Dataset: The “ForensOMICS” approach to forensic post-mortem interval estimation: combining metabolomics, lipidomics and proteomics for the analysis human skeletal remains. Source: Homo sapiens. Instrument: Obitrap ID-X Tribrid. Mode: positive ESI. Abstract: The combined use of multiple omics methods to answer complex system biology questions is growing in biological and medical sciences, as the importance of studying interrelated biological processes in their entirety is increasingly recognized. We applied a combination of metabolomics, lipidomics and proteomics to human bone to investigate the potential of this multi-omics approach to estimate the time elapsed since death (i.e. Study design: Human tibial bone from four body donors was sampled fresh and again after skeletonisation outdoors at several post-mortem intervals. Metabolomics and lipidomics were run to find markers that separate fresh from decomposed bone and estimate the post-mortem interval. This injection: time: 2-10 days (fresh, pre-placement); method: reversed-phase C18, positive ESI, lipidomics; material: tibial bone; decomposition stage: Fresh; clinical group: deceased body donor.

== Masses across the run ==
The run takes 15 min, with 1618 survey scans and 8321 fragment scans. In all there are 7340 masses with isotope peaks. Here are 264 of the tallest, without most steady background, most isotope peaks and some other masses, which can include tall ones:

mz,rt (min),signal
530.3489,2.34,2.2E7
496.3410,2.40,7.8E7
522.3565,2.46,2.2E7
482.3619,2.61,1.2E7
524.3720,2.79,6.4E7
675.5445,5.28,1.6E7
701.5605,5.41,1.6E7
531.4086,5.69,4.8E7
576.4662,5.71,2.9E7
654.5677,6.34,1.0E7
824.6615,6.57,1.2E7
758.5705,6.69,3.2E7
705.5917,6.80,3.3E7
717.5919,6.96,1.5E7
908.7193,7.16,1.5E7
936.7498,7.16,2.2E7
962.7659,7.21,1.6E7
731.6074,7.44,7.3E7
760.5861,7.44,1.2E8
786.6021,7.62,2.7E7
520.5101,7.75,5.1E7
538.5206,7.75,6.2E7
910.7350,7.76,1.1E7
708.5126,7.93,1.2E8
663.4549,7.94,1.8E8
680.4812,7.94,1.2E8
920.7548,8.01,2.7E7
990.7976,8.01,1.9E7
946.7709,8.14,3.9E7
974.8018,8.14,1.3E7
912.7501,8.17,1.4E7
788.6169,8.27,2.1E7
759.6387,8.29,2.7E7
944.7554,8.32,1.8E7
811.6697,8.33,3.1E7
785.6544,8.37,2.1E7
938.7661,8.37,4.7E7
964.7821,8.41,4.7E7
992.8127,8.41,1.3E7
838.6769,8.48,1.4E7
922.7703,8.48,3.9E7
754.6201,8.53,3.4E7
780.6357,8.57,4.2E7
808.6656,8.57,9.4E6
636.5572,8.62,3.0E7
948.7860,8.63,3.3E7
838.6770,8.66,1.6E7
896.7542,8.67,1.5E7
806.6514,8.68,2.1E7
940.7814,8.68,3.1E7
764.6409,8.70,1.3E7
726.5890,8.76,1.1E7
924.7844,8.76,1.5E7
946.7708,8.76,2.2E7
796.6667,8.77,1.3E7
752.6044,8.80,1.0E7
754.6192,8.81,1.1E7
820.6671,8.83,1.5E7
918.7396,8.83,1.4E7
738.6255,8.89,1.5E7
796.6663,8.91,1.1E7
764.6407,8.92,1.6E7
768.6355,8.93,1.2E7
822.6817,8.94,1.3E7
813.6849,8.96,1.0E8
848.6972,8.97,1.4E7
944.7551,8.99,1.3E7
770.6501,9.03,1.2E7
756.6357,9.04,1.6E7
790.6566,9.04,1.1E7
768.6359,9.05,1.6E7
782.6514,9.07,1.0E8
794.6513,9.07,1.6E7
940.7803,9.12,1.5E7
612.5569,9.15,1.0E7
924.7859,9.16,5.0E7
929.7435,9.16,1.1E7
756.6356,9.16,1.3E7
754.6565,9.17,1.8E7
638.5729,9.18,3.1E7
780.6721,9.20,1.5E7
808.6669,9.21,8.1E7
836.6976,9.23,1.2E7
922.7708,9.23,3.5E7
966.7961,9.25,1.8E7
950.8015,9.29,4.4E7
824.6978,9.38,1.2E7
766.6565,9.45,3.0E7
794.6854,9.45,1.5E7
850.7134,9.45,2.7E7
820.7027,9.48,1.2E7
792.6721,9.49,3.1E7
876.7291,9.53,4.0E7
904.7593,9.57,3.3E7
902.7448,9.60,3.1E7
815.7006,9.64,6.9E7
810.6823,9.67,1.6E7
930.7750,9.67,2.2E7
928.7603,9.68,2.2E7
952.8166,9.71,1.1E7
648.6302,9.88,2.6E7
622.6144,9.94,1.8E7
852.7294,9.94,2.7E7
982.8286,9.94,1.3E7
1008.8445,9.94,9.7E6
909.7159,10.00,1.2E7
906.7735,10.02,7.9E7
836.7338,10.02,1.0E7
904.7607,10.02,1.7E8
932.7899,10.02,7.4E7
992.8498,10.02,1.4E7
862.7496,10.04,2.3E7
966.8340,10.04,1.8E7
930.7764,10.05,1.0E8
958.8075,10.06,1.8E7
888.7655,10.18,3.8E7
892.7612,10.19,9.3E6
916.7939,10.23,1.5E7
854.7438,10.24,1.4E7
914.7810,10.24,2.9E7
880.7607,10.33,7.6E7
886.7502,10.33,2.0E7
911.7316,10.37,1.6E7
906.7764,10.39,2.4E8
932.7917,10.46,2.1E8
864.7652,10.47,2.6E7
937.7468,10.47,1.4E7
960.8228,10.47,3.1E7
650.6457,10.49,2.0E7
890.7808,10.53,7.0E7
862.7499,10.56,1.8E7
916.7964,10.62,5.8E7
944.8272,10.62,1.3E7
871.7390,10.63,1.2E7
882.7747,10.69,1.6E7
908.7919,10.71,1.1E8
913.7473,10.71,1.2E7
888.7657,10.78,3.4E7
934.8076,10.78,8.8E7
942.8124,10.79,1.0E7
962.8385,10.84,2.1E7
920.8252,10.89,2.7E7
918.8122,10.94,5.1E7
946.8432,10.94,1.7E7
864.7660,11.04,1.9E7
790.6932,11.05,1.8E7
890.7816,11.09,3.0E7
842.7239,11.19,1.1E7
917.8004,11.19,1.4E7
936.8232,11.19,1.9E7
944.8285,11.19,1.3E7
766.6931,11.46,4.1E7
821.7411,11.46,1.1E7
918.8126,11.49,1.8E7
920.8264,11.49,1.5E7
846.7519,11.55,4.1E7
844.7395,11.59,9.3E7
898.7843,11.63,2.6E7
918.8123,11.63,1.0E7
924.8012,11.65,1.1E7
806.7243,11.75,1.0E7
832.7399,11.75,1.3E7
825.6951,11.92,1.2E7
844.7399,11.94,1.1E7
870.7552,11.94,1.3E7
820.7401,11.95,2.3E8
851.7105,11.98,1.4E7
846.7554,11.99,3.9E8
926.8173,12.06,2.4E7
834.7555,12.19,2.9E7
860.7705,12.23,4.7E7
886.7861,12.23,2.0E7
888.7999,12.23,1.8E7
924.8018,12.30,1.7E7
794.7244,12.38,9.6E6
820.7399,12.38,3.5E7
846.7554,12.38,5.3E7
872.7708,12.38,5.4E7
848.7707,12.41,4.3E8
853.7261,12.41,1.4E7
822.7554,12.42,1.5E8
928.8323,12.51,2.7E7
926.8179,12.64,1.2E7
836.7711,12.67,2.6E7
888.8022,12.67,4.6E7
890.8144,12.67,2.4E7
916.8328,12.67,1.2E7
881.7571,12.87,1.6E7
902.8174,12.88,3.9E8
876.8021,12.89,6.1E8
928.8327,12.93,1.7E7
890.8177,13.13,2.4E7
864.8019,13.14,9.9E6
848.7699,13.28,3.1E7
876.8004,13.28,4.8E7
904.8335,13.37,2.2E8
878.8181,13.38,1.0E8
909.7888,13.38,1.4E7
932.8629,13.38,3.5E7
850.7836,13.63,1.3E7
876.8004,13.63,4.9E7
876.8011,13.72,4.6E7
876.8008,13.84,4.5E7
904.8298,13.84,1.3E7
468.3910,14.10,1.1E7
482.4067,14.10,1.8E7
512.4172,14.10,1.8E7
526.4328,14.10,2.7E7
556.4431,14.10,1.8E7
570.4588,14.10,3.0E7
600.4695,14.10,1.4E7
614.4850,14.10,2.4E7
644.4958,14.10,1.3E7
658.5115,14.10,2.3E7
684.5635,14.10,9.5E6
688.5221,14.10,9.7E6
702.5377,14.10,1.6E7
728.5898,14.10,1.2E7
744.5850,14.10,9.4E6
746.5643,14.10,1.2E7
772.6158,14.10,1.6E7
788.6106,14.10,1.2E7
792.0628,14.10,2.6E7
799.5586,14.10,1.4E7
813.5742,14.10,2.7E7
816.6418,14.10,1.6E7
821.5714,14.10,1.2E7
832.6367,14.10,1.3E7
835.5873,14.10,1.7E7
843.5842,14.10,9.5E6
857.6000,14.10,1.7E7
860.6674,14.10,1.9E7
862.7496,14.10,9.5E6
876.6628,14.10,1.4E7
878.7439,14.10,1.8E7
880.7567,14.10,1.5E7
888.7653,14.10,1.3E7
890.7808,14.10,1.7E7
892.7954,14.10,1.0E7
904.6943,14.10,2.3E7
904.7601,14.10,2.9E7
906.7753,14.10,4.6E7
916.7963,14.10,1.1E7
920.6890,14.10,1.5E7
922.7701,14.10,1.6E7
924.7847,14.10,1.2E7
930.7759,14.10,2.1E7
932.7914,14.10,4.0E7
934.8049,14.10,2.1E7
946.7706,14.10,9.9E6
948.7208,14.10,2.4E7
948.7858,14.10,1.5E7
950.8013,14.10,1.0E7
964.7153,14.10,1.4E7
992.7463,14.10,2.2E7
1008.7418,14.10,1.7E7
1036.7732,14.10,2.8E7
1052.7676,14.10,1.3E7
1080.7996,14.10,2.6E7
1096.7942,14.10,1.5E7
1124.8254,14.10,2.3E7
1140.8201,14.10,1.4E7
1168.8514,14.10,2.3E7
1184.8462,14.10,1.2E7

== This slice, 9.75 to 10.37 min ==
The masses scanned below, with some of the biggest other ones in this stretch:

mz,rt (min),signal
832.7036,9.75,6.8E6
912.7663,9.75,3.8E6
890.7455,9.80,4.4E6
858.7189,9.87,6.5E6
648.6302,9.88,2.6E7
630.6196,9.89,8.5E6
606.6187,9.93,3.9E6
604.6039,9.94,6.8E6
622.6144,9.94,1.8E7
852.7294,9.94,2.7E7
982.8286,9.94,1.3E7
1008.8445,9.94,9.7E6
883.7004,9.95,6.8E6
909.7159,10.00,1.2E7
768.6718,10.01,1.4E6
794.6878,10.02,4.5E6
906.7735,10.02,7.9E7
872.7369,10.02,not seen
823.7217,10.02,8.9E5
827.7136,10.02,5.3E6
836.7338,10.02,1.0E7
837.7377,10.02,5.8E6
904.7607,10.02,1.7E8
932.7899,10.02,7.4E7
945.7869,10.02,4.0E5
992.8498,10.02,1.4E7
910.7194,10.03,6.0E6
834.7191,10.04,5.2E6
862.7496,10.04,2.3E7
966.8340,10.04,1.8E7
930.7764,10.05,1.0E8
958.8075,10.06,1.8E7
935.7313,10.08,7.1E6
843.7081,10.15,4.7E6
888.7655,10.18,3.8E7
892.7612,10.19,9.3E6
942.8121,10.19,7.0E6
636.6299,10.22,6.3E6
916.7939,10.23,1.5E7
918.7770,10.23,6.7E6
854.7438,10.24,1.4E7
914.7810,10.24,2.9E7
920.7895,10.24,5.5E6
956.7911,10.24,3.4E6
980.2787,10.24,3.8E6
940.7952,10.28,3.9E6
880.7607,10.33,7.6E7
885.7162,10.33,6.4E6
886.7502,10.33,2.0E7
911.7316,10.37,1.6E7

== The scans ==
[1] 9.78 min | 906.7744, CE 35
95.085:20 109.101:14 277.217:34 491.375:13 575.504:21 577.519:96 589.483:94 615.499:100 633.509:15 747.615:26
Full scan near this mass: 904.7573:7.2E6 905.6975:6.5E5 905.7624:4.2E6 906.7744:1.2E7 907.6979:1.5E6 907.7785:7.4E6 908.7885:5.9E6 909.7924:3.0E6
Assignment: C55H100O8, [M+NH4]+: TG 52:3;O2 or an isomer (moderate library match).
Peak assignments:
277.217 C18H29O2+
575.504 C37H67O4+
589.483 C37H65O5+
747.615 C46H83O7+

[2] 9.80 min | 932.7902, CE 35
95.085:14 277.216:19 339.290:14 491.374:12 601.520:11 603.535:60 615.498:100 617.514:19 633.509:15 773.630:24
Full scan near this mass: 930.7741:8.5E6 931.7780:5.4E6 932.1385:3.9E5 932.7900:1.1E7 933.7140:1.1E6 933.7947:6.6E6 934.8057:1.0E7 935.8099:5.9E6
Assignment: Tentative composition C57H106NO8+.
Peak assignments:
95.085 C7H11+
277.216 C18H29O2+
339.290 C21H39O3+
491.374 C30H51O5+
601.520 C39H69O4+
603.535 C39H71O4+
615.498 C39H67O5+
617.514 C39H69O5+
633.509 C39H69O6+
773.630 C48H85O7+

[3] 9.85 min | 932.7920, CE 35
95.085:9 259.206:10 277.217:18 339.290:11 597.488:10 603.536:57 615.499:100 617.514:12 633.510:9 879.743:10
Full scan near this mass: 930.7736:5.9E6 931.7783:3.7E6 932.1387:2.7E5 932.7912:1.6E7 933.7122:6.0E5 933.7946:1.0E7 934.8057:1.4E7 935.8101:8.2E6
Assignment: Tentative composition C57H106NO8+.
Peak assignments:
95.085 C7H11+
259.206 C18H27O+
277.217 C18H29O2+
339.290 C21H39O3+
603.536 C39H71O4+
615.499 C39H67O5+
617.514 C39H69O5+
633.510 C39H69O6+
879.743 C57H99O6+ (loss of 2 H2O + NH3)

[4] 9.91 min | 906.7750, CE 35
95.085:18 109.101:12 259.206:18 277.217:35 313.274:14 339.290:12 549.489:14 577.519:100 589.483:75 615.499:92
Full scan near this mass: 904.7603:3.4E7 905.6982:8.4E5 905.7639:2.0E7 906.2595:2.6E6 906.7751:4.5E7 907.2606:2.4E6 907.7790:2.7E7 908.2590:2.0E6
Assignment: Tentative composition C55H104NO8+.
Peak assignments:
95.085 C7H11+
109.101 C8H13+
259.206 C18H27O+
277.217 C18H29O2+
313.274 C19H37O3+
339.290 C21H39O3+
549.489 C35H65O4+
577.519 C37H69O4+
589.483 C37H65O5+

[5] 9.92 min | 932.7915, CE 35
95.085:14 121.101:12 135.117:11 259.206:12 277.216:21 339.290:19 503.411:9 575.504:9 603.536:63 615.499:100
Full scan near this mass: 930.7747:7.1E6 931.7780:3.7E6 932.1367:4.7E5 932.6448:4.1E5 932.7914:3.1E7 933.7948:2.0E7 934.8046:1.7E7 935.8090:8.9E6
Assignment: Tentative composition C57H106NO8+.
Peak assignments:
95.085 C7H11+
259.206 C18H27O+
277.216 C18H29O2+
339.290 C21H39O3+
575.504 C37H67O4+
603.536 C39H71O4+
615.499 C39H67O5+

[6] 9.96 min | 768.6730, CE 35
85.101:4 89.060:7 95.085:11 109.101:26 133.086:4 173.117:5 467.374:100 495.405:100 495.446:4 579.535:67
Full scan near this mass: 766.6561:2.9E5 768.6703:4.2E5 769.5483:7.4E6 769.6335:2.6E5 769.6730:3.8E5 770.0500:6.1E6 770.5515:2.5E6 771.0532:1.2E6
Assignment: Tentative composition C46H90NO7+.
Peak assignments:
85.101 C6H13+
95.085 C7H11+
109.101 C8H13+
173.117 C9H17O3+
467.374 C28H51O5+
495.405 C30H55O5+
579.535 C37H71O4+

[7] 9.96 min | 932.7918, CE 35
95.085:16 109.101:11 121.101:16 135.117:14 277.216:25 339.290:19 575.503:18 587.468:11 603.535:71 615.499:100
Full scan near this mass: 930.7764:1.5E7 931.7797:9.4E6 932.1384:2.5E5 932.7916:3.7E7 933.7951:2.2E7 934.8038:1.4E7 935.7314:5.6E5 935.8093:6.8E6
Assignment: Tentative composition C57H106NO8+.
Peak assignments:
95.085 C7H11+
109.101 C8H13+
277.216 C18H29O2+
339.290 C21H39O3+
575.503 C37H67O4+
587.468 C37H63O5+
603.535 C39H71O4+
615.499 C39H67O5+

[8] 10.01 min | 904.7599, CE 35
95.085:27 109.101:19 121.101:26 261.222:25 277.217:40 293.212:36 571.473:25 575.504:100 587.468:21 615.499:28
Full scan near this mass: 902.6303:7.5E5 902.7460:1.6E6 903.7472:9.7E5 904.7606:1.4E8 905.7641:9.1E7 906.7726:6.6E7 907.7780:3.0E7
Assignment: Tentative composition C55H102NO8+.
Peak assignments:
95.085 C7H11+
109.101 C8H13+
261.222 C18H29O+
277.217 C18H29O2+
293.212 C18H29O3+
571.473 C37H63O4+
575.504 C37H67O4+
587.468 C37H63O5+
615.499 C39H67O5+

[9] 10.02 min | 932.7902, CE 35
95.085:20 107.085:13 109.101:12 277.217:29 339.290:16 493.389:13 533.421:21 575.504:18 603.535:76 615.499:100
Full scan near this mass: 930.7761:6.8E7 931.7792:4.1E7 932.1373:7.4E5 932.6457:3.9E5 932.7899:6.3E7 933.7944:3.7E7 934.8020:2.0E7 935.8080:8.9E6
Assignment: Tentative composition C57H106NO8+.
Peak assignments:
95.085 C7H11+
107.085 C8H11+
109.101 C8H13+
277.217 C18H29O2+
339.290 C21H39O3+
493.389 C30H53O5+
533.421 C33H57O5+
575.504 C37H67O4+
603.535 C39H71O4+
615.499 C39H67O5+

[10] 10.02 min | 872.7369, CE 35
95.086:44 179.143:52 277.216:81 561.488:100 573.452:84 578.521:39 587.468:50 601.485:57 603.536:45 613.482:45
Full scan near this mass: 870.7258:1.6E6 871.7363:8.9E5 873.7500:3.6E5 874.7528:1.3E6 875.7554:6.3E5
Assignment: Ion C54H98NO7+, likely [M+NH4]+ of C54H94O7; structure open. Class: Glycerolipids.
Peak assignments:
95.086 C7H11+
179.143 C12H19O+
277.216 C18H29O2+
561.488 C36H65O4+
573.452 C36H61O5+
587.468 C37H63O5+
601.485 C38H65O5+
603.536 C39H71O4+
613.482 C39H65O5+

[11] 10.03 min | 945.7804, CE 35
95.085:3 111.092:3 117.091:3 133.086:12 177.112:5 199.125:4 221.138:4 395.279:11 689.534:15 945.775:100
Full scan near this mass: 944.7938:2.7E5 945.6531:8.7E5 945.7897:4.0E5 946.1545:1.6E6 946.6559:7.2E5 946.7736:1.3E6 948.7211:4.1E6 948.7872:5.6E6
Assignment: By mass alone: 117.091 C6H13O2+, 111.092 C6H11N2+, 95.085 C7H11+. The spectrum may be mixed.

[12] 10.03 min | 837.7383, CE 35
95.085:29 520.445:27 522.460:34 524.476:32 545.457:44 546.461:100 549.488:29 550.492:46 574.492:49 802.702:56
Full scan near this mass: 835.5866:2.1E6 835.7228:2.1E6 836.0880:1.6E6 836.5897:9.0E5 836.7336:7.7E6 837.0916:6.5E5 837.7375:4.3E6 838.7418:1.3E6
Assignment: Tentative composition C55H97O5+. This scan alone may not settle the call.

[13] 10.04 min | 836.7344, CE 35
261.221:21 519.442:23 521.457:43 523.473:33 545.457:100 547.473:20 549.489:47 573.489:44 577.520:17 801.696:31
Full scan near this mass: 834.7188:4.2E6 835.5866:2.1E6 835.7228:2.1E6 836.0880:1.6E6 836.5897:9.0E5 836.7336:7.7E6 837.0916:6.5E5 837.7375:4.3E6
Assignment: Composition C51H98NO7+; not identified further.
Peak assignments:
261.221 C18H29O+
519.442 C33H59O4+
521.457 C33H61O4+
523.473 C33H63O4+
547.473 C35H63O4+
549.489 C35H65O4+
577.520 C37H69O4+
801.696 C51H93O6+ (loss of H2O + NH3)

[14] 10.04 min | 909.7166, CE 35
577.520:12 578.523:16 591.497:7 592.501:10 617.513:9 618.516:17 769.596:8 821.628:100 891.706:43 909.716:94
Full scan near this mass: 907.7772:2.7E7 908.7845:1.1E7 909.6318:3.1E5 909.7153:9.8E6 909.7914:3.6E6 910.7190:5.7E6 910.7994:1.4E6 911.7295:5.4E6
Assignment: Tentative composition C55H98NaO8+.
Peak assignments:
577.520 C37H69O4+
821.628 C50H86NaO7+ (loss of C5H12O)
891.706 C55H96NaO7+ (loss of H2O)
909.716 C55H98NaO8+ (precursor)

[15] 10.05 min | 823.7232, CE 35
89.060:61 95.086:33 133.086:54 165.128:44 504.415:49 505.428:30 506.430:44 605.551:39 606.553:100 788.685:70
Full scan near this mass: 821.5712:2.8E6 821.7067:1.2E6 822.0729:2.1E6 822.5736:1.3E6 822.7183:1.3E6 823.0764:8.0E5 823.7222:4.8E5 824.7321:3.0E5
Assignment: Tentative composition C50H96NO7+. The selected precursor is its M+1 isotope peak. The spectrum may be mixed.

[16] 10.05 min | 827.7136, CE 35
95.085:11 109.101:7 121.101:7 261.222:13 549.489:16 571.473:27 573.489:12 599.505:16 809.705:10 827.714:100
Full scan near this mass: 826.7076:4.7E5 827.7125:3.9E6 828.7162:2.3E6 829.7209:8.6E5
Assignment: Ion C53H95O6+, likely [M+H]+ of C53H94O6; structure open.
Peak assignments:
95.085 C7H11+
109.101 C8H13+
261.222 C18H29O+
549.489 C35H65O4+
571.473 C37H63O4+
573.489 C37H65O4+
599.505 C39H67O4+
827.714 C53H95O6+ (precursor)

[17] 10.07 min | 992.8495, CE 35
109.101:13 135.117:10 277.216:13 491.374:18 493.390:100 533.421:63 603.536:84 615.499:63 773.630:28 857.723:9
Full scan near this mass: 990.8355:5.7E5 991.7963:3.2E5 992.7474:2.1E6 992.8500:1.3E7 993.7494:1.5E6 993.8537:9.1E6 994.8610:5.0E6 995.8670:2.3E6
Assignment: By mass alone: 109.101 C8H13+.

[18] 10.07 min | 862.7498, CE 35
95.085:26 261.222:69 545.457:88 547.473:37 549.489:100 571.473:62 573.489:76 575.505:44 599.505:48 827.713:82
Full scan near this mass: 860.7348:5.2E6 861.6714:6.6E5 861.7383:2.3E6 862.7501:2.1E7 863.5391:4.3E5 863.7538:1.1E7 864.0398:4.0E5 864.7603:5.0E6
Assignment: Ion C53H100NO7+, likely [M+NH4]+ of C53H96O7; structure open. Class: Glycerolipids.
Peak assignments:
95.085 C7H11+
261.222 C18H29O+
545.457 C35H61O4+
547.473 C35H63O4+
549.489 C35H65O4+
573.489 C37H65O4+
575.505 C37H67O4+
827.713 C53H95O6+ (loss of H2O + NH3)

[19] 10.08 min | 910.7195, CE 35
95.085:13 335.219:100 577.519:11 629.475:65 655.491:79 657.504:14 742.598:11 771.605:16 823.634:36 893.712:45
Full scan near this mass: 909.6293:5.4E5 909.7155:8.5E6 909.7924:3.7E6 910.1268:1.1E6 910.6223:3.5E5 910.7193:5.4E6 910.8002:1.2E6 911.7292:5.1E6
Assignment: By mass alone: 95.085 C7H11+.

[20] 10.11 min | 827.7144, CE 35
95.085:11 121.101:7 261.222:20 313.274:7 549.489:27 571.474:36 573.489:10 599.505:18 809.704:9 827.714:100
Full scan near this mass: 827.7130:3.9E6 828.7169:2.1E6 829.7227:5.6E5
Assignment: Elutes with scan 18, and the two masses fit one molecule, C53H96O7, as [M+NH4]+ there and [M+H-H2O]+ here. The ion is then C53H95O6+.
Peak assignments:
95.085 C7H11+
261.222 C18H29O+
313.274 C19H37O3+
549.489 C35H65O4+
571.474 C37H63O4+
573.489 C37H65O4+
599.505 C39H67O4+
809.704 C53H93O5+ (loss of H2O)
827.714 C53H95O6+ (precursor)

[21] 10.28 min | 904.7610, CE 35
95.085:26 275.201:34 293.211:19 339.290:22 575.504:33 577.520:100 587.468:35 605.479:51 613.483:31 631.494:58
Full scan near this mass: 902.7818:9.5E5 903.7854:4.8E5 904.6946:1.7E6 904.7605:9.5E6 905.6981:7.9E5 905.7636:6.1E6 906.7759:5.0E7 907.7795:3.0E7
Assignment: Tentative composition C55H102NO8+.
Peak assignments:
95.085 C7H11+
275.201 C18H27O2+
293.211 C18H29O3+
339.290 C21H39O3+
575.504 C37H67O4+
577.520 C37H69O4+
587.468 C37H63O5+
605.479 C37H65O6+
631.494 C39H67O6+

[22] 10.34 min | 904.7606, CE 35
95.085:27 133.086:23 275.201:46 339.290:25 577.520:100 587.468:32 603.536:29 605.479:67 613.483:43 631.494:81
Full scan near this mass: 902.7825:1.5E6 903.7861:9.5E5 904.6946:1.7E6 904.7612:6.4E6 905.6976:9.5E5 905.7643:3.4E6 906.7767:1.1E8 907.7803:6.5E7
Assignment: Tentative composition C55H102NO8+.
Peak assignments:
95.085 C7H11+
275.201 C18H27O2+
339.290 C21H39O3+
577.520 C37H69O4+
587.468 C37H63O5+
603.536 C39H71O4+
605.479 C37H65O6+
631.494 C39H67O6+

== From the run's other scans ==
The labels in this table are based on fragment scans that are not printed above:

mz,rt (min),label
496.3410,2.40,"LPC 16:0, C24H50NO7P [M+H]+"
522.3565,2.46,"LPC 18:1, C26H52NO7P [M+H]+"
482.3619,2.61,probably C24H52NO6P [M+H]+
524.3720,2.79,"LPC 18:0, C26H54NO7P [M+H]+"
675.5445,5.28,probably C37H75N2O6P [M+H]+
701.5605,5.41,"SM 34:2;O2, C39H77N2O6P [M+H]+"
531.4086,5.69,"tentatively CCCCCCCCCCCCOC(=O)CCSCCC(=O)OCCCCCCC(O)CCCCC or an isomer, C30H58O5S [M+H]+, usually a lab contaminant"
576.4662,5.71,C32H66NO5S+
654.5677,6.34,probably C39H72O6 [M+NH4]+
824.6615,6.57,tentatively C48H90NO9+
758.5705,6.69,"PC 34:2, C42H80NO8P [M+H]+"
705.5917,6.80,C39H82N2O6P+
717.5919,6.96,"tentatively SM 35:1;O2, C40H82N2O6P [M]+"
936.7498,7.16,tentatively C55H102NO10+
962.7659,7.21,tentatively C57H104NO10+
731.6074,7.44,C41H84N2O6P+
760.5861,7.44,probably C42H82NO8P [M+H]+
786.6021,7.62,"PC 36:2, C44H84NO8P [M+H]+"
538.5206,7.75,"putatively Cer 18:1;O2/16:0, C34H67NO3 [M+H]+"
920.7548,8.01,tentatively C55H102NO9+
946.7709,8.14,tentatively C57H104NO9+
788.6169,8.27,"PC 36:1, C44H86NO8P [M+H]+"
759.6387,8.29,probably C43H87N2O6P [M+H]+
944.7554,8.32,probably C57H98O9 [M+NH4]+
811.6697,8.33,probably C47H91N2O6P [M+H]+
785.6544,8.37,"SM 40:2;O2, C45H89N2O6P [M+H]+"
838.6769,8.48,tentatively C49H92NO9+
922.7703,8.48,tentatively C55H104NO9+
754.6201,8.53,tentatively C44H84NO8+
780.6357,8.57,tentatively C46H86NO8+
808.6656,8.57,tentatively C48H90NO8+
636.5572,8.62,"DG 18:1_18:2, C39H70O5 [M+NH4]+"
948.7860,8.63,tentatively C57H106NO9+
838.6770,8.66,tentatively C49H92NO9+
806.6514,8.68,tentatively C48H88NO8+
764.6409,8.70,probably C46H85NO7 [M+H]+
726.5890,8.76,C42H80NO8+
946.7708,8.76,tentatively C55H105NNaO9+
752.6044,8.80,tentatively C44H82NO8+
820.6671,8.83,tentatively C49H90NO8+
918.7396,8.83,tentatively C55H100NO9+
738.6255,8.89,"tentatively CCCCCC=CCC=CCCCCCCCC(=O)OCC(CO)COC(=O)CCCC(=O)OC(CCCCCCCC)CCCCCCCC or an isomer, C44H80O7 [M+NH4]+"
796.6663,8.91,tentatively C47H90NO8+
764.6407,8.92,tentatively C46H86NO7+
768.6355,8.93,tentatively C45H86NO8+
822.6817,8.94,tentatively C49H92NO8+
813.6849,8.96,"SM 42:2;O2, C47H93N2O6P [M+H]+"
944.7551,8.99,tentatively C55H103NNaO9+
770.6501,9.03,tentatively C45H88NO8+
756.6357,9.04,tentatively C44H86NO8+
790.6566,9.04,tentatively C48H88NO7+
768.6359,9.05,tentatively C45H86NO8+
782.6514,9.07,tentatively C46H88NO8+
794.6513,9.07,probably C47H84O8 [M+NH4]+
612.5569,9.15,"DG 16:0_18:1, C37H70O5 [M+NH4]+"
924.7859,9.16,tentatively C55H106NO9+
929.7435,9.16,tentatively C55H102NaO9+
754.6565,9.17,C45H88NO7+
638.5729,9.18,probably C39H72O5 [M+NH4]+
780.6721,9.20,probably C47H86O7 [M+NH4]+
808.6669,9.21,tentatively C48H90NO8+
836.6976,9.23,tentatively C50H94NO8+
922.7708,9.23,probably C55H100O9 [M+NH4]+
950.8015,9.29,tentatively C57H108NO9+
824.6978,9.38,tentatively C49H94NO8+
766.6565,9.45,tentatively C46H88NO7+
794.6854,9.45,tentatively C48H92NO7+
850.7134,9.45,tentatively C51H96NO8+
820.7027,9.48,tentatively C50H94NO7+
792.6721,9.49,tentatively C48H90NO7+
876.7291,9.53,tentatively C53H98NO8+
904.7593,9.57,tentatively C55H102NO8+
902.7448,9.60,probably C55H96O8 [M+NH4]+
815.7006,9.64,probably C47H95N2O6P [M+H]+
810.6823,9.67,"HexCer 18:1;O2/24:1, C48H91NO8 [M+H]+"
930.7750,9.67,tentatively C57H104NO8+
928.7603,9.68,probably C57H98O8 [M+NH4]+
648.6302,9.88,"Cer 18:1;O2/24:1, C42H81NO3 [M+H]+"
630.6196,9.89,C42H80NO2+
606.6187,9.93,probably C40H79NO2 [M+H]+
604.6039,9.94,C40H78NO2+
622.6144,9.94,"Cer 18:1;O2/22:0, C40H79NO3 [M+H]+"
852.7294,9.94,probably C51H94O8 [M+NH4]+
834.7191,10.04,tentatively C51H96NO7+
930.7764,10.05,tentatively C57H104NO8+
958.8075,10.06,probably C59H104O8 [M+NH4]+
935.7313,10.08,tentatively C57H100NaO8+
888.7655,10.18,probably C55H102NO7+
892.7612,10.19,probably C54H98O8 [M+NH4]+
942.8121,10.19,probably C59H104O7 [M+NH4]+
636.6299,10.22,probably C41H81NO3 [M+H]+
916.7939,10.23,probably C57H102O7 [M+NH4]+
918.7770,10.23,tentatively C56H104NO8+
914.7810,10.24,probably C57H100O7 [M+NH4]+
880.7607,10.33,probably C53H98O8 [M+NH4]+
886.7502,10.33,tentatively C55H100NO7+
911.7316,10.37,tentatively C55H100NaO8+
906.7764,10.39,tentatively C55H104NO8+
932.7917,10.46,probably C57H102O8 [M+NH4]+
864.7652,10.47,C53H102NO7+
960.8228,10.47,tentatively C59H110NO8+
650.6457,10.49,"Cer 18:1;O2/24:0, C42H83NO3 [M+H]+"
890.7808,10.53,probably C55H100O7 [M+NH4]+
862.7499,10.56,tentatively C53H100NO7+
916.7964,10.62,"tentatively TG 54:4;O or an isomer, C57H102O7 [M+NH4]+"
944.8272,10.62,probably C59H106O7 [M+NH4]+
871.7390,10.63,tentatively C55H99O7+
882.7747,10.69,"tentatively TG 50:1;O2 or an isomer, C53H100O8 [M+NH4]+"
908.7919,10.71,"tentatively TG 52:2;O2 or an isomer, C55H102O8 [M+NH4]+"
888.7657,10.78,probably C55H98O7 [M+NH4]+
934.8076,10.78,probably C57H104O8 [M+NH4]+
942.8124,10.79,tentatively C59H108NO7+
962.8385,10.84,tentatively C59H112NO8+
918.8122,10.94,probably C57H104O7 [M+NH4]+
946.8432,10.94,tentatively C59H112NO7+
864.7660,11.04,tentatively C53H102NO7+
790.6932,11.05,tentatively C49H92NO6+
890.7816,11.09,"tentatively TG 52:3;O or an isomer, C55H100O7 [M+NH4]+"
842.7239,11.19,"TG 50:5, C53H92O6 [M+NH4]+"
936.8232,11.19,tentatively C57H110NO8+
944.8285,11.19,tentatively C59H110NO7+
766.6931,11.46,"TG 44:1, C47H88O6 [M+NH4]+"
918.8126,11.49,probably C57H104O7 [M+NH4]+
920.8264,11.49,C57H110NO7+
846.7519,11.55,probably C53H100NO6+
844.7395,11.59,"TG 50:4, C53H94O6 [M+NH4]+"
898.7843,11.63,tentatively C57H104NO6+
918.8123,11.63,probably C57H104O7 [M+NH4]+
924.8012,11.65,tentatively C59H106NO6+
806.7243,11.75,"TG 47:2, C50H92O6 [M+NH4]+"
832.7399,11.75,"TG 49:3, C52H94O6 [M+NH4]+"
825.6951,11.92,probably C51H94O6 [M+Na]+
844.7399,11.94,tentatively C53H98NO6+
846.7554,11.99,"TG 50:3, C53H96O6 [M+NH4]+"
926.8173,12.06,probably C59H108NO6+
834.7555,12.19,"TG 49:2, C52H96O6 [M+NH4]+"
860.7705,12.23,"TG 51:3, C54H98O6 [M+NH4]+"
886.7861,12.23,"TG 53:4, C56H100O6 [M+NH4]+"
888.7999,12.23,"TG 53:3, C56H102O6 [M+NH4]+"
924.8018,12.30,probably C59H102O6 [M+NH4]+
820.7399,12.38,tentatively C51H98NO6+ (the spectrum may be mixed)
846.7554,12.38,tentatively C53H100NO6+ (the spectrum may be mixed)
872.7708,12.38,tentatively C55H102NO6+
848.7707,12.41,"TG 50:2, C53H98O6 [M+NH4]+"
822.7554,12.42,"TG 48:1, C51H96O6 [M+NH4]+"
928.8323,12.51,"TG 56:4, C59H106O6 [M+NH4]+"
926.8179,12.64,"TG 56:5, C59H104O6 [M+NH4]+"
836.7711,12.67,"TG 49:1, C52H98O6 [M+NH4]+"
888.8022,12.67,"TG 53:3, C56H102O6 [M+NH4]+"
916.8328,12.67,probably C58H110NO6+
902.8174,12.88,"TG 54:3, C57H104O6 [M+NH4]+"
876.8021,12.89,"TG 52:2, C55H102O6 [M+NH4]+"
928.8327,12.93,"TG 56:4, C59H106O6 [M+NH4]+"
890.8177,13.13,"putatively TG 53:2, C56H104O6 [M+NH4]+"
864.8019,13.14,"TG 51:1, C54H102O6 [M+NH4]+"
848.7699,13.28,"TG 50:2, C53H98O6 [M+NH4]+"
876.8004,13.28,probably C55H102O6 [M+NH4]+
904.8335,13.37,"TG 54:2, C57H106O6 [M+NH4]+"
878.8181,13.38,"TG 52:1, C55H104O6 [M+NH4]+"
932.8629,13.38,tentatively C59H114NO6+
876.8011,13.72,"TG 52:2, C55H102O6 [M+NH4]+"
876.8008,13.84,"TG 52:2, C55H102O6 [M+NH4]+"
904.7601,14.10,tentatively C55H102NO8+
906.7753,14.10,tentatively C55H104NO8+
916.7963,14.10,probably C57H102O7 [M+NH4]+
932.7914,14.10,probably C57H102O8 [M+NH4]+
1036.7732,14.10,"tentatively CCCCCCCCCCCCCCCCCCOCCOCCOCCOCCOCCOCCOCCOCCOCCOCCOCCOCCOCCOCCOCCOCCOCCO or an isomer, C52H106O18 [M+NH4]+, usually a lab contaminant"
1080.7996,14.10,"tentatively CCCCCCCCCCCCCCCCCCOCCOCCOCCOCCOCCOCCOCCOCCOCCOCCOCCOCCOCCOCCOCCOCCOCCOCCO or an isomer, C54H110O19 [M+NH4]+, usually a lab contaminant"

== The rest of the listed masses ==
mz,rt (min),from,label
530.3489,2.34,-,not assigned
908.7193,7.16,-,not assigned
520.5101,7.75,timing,probably [M+H-H2O]+ of the molecule that gives 538.5206 (putatively Cer 18:1;O2/16:0)
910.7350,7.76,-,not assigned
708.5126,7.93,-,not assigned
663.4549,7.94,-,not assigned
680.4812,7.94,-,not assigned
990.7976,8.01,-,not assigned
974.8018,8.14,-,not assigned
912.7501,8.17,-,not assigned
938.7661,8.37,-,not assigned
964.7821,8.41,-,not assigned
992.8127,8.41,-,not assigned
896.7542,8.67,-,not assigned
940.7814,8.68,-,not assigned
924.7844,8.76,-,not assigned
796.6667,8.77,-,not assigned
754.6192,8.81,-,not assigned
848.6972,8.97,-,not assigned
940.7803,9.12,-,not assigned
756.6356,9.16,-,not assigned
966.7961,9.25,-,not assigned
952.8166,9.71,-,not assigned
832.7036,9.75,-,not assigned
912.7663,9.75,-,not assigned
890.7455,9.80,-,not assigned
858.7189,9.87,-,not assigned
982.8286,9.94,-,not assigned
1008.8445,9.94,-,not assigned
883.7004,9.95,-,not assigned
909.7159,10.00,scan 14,tentatively C55H98NaO8+
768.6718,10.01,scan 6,tentatively C46H90NO7+
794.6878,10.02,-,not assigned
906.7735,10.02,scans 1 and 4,"tentatively TG 52:3;O2 or an isomer, C55H100O8 [M+NH4]+"
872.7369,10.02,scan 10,"probably C54H94O7 [M+NH4]+ (not in the survey scan, so doubtful)"
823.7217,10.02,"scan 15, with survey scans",probably an isotope peak of 822.7178
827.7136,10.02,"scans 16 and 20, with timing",probably [M+H-H2O]+ of the molecule that gives 862.7496 (C53H96O7)
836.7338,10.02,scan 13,C51H98NO7+
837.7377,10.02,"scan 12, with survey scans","probably an isotope peak of 836.7338, and not the ion that its scan alone suggests"
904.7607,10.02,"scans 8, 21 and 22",tentatively C55H102NO8+
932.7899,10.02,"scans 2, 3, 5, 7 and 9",tentatively C57H106NO8+
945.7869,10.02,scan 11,not assigned
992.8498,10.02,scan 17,not assigned
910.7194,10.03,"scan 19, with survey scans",probably an isotope peak of 909.7159
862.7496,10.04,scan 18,probably C53H96O7 [M+NH4]+
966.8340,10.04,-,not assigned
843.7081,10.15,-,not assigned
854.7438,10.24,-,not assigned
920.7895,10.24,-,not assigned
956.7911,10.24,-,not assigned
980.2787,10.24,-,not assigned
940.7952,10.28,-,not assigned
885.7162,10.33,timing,probably [M+Na]+ of the molecule that gives 880.7607 (C53H98O8)
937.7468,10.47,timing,probably [M+Na]+ of the molecule that gives 932.7917 (C57H102O8)
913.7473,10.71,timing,probably [M+Na]+ of the molecule that gives 908.7919 (tentatively TG 52:2;O2 or an isomer)
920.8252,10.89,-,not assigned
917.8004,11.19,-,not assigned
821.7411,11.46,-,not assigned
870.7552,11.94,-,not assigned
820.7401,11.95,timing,probably [M+NH4]+ of the molecule that gives 825.6951 (C51H94O6)
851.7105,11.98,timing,probably [M+Na]+ of the molecule that gives 846.7554 (TG 50:3)
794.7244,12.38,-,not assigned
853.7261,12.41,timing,probably [M+Na]+ of the molecule that gives 848.7707 (TG 50:2)
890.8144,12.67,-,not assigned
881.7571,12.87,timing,probably [M+Na]+ of the molecule that gives 876.8021 (TG 52:2)
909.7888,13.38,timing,probably [M+Na]+ of the molecule that gives 904.8335 (TG 54:2)
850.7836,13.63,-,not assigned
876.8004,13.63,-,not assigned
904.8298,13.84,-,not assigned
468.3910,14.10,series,"probably a PEG-type polymer or detergent, in a series with steps of C2H4O"
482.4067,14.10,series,"probably a PEG-type polymer or detergent, in a series with steps of C2H4O"
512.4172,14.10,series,"probably a PEG-type polymer or detergent, in a series with steps of C2H4O"
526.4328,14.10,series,"probably a PEG-type polymer or detergent, in a series with steps of C2H4O"
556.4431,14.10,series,"probably a PEG-type polymer or detergent, in a series with steps of C2H4O"
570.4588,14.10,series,"probably a PEG-type polymer or detergent, in a series with steps of C2H4O"
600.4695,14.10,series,"probably a PEG-type polymer or detergent, in a series with steps of C2H4O"
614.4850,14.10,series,"probably a PEG-type polymer or detergent, in a series with steps of C2H4O"
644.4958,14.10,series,"probably a PEG-type polymer or detergent, in a series with steps of C2H4O"
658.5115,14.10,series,"probably a PEG-type polymer or detergent, in a series with steps of C2H4O"
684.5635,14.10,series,"probably a PEG-type polymer or detergent, in a series with steps of C2H4O"
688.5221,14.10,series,"probably a PEG-type polymer or detergent, in a series with steps of C2H4O"
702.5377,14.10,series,"probably a PEG-type polymer or detergent, in a series with steps of C2H4O"
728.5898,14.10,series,"probably a PEG-type polymer or detergent, in a series with steps of C2H4O"
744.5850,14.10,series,"probably a PEG-type polymer or detergent, in a series with steps of C2H4O"
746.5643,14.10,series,"probably a PEG-type polymer or detergent, in a series with steps of C2H4O"
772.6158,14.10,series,"probably a PEG-type polymer or detergent, in a series with steps of C2H4O"
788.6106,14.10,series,"probably a PEG-type polymer or detergent, in a series with steps of C2H4O"
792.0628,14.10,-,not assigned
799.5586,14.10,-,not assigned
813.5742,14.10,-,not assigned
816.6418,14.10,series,"probably a PEG-type polymer or detergent, in a series with steps of C2H4O"
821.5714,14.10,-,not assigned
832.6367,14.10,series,"probably a PEG-type polymer or detergent, in a series with steps of C2H4O"
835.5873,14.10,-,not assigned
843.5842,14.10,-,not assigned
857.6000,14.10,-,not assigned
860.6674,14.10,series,"probably a PEG-type polymer or detergent, in a series with steps of C2H4O"
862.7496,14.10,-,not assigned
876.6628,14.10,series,"probably a PEG-type polymer or detergent, in a series with steps of C2H4O"
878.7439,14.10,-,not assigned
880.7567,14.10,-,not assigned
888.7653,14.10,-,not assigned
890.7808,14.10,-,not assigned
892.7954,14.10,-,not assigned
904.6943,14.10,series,"probably a PEG-type polymer or detergent, in a series with steps of C2H4O"
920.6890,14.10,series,"probably a PEG-type polymer or detergent, in a series with steps of C2H4O"
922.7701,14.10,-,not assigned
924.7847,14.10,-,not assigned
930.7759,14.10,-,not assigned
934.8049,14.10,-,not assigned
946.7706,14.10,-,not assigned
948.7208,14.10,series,"probably a PEG-type polymer or detergent, in a series with steps of C2H4O"
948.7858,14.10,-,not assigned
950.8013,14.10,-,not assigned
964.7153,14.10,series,"probably a PEG-type polymer or detergent, in a series with steps of C2H4O"
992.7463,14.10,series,"probably a PEG-type polymer or detergent, in a series with steps of C2H4O"
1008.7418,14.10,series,"probably a PEG-type polymer or detergent, in a series with steps of C2H4O"
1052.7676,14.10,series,"probably a PEG-type polymer or detergent, in a series with steps of C2H4O"
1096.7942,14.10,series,"probably a PEG-type polymer or detergent, in a series with steps of C2H4O"
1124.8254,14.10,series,"probably a PEG-type polymer or detergent, in a series with steps of C2H4O"
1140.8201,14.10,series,"probably a PEG-type polymer or detergent, in a series with steps of C2H4O"
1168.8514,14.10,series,"probably a PEG-type polymer or detergent, in a series with steps of C2H4O"
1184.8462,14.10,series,"probably a PEG-type polymer or detergent, in a series with steps of C2H4O"

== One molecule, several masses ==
- At 7.75 min, 2 masses probably come from one molecule, putatively Cer 18:1;O2/16:0 (C34H67NO3): 538.5206 [M+H]+ and 520.5101 [M+H-H2O]+.
- At 10.04 min, 2 masses probably come from one molecule, C53H96O7: 862.7496 [M+NH4]+ and 827.7136 [M+H-H2O]+.
- At 10.33 min, 2 masses probably come from one molecule, C53H98O8: 880.7607 [M+NH4]+ and 885.7162 [M+Na]+.
- At 10.46 min, 2 masses probably come from one molecule, C57H102O8: 932.7917 [M+NH4]+ and 937.7468 [M+Na]+.
- At 10.71 min, 2 masses probably come from one molecule, tentatively TG 52:2;O2 or an isomer (C55H102O8): 908.7919 [M+NH4]+ and 913.7473 [M+Na]+.
- At 11.92 min, 2 masses probably come from one molecule, C51H94O6: 825.6951 [M+Na]+ and 820.7401 [M+NH4]+.
- At 11.99 min, 2 masses probably come from one molecule, TG 50:3 (C53H96O6): 846.7554 [M+NH4]+ and 851.7105 [M+Na]+.
- At 12.41 min, 2 masses probably come from one molecule, TG 50:2 (C53H98O6): 848.7707 [M+NH4]+ and 853.7261 [M+Na]+.
- At 12.89 min, 2 masses probably come from one molecule, TG 52:2 (C55H102O6): 876.8021 [M+NH4]+ and 881.7571 [M+Na]+.
- At 13.37 min, 2 masses probably come from one molecule, TG 54:2 (C57H106O6): 904.8335 [M+NH4]+ and 909.7888 [M+Na]+.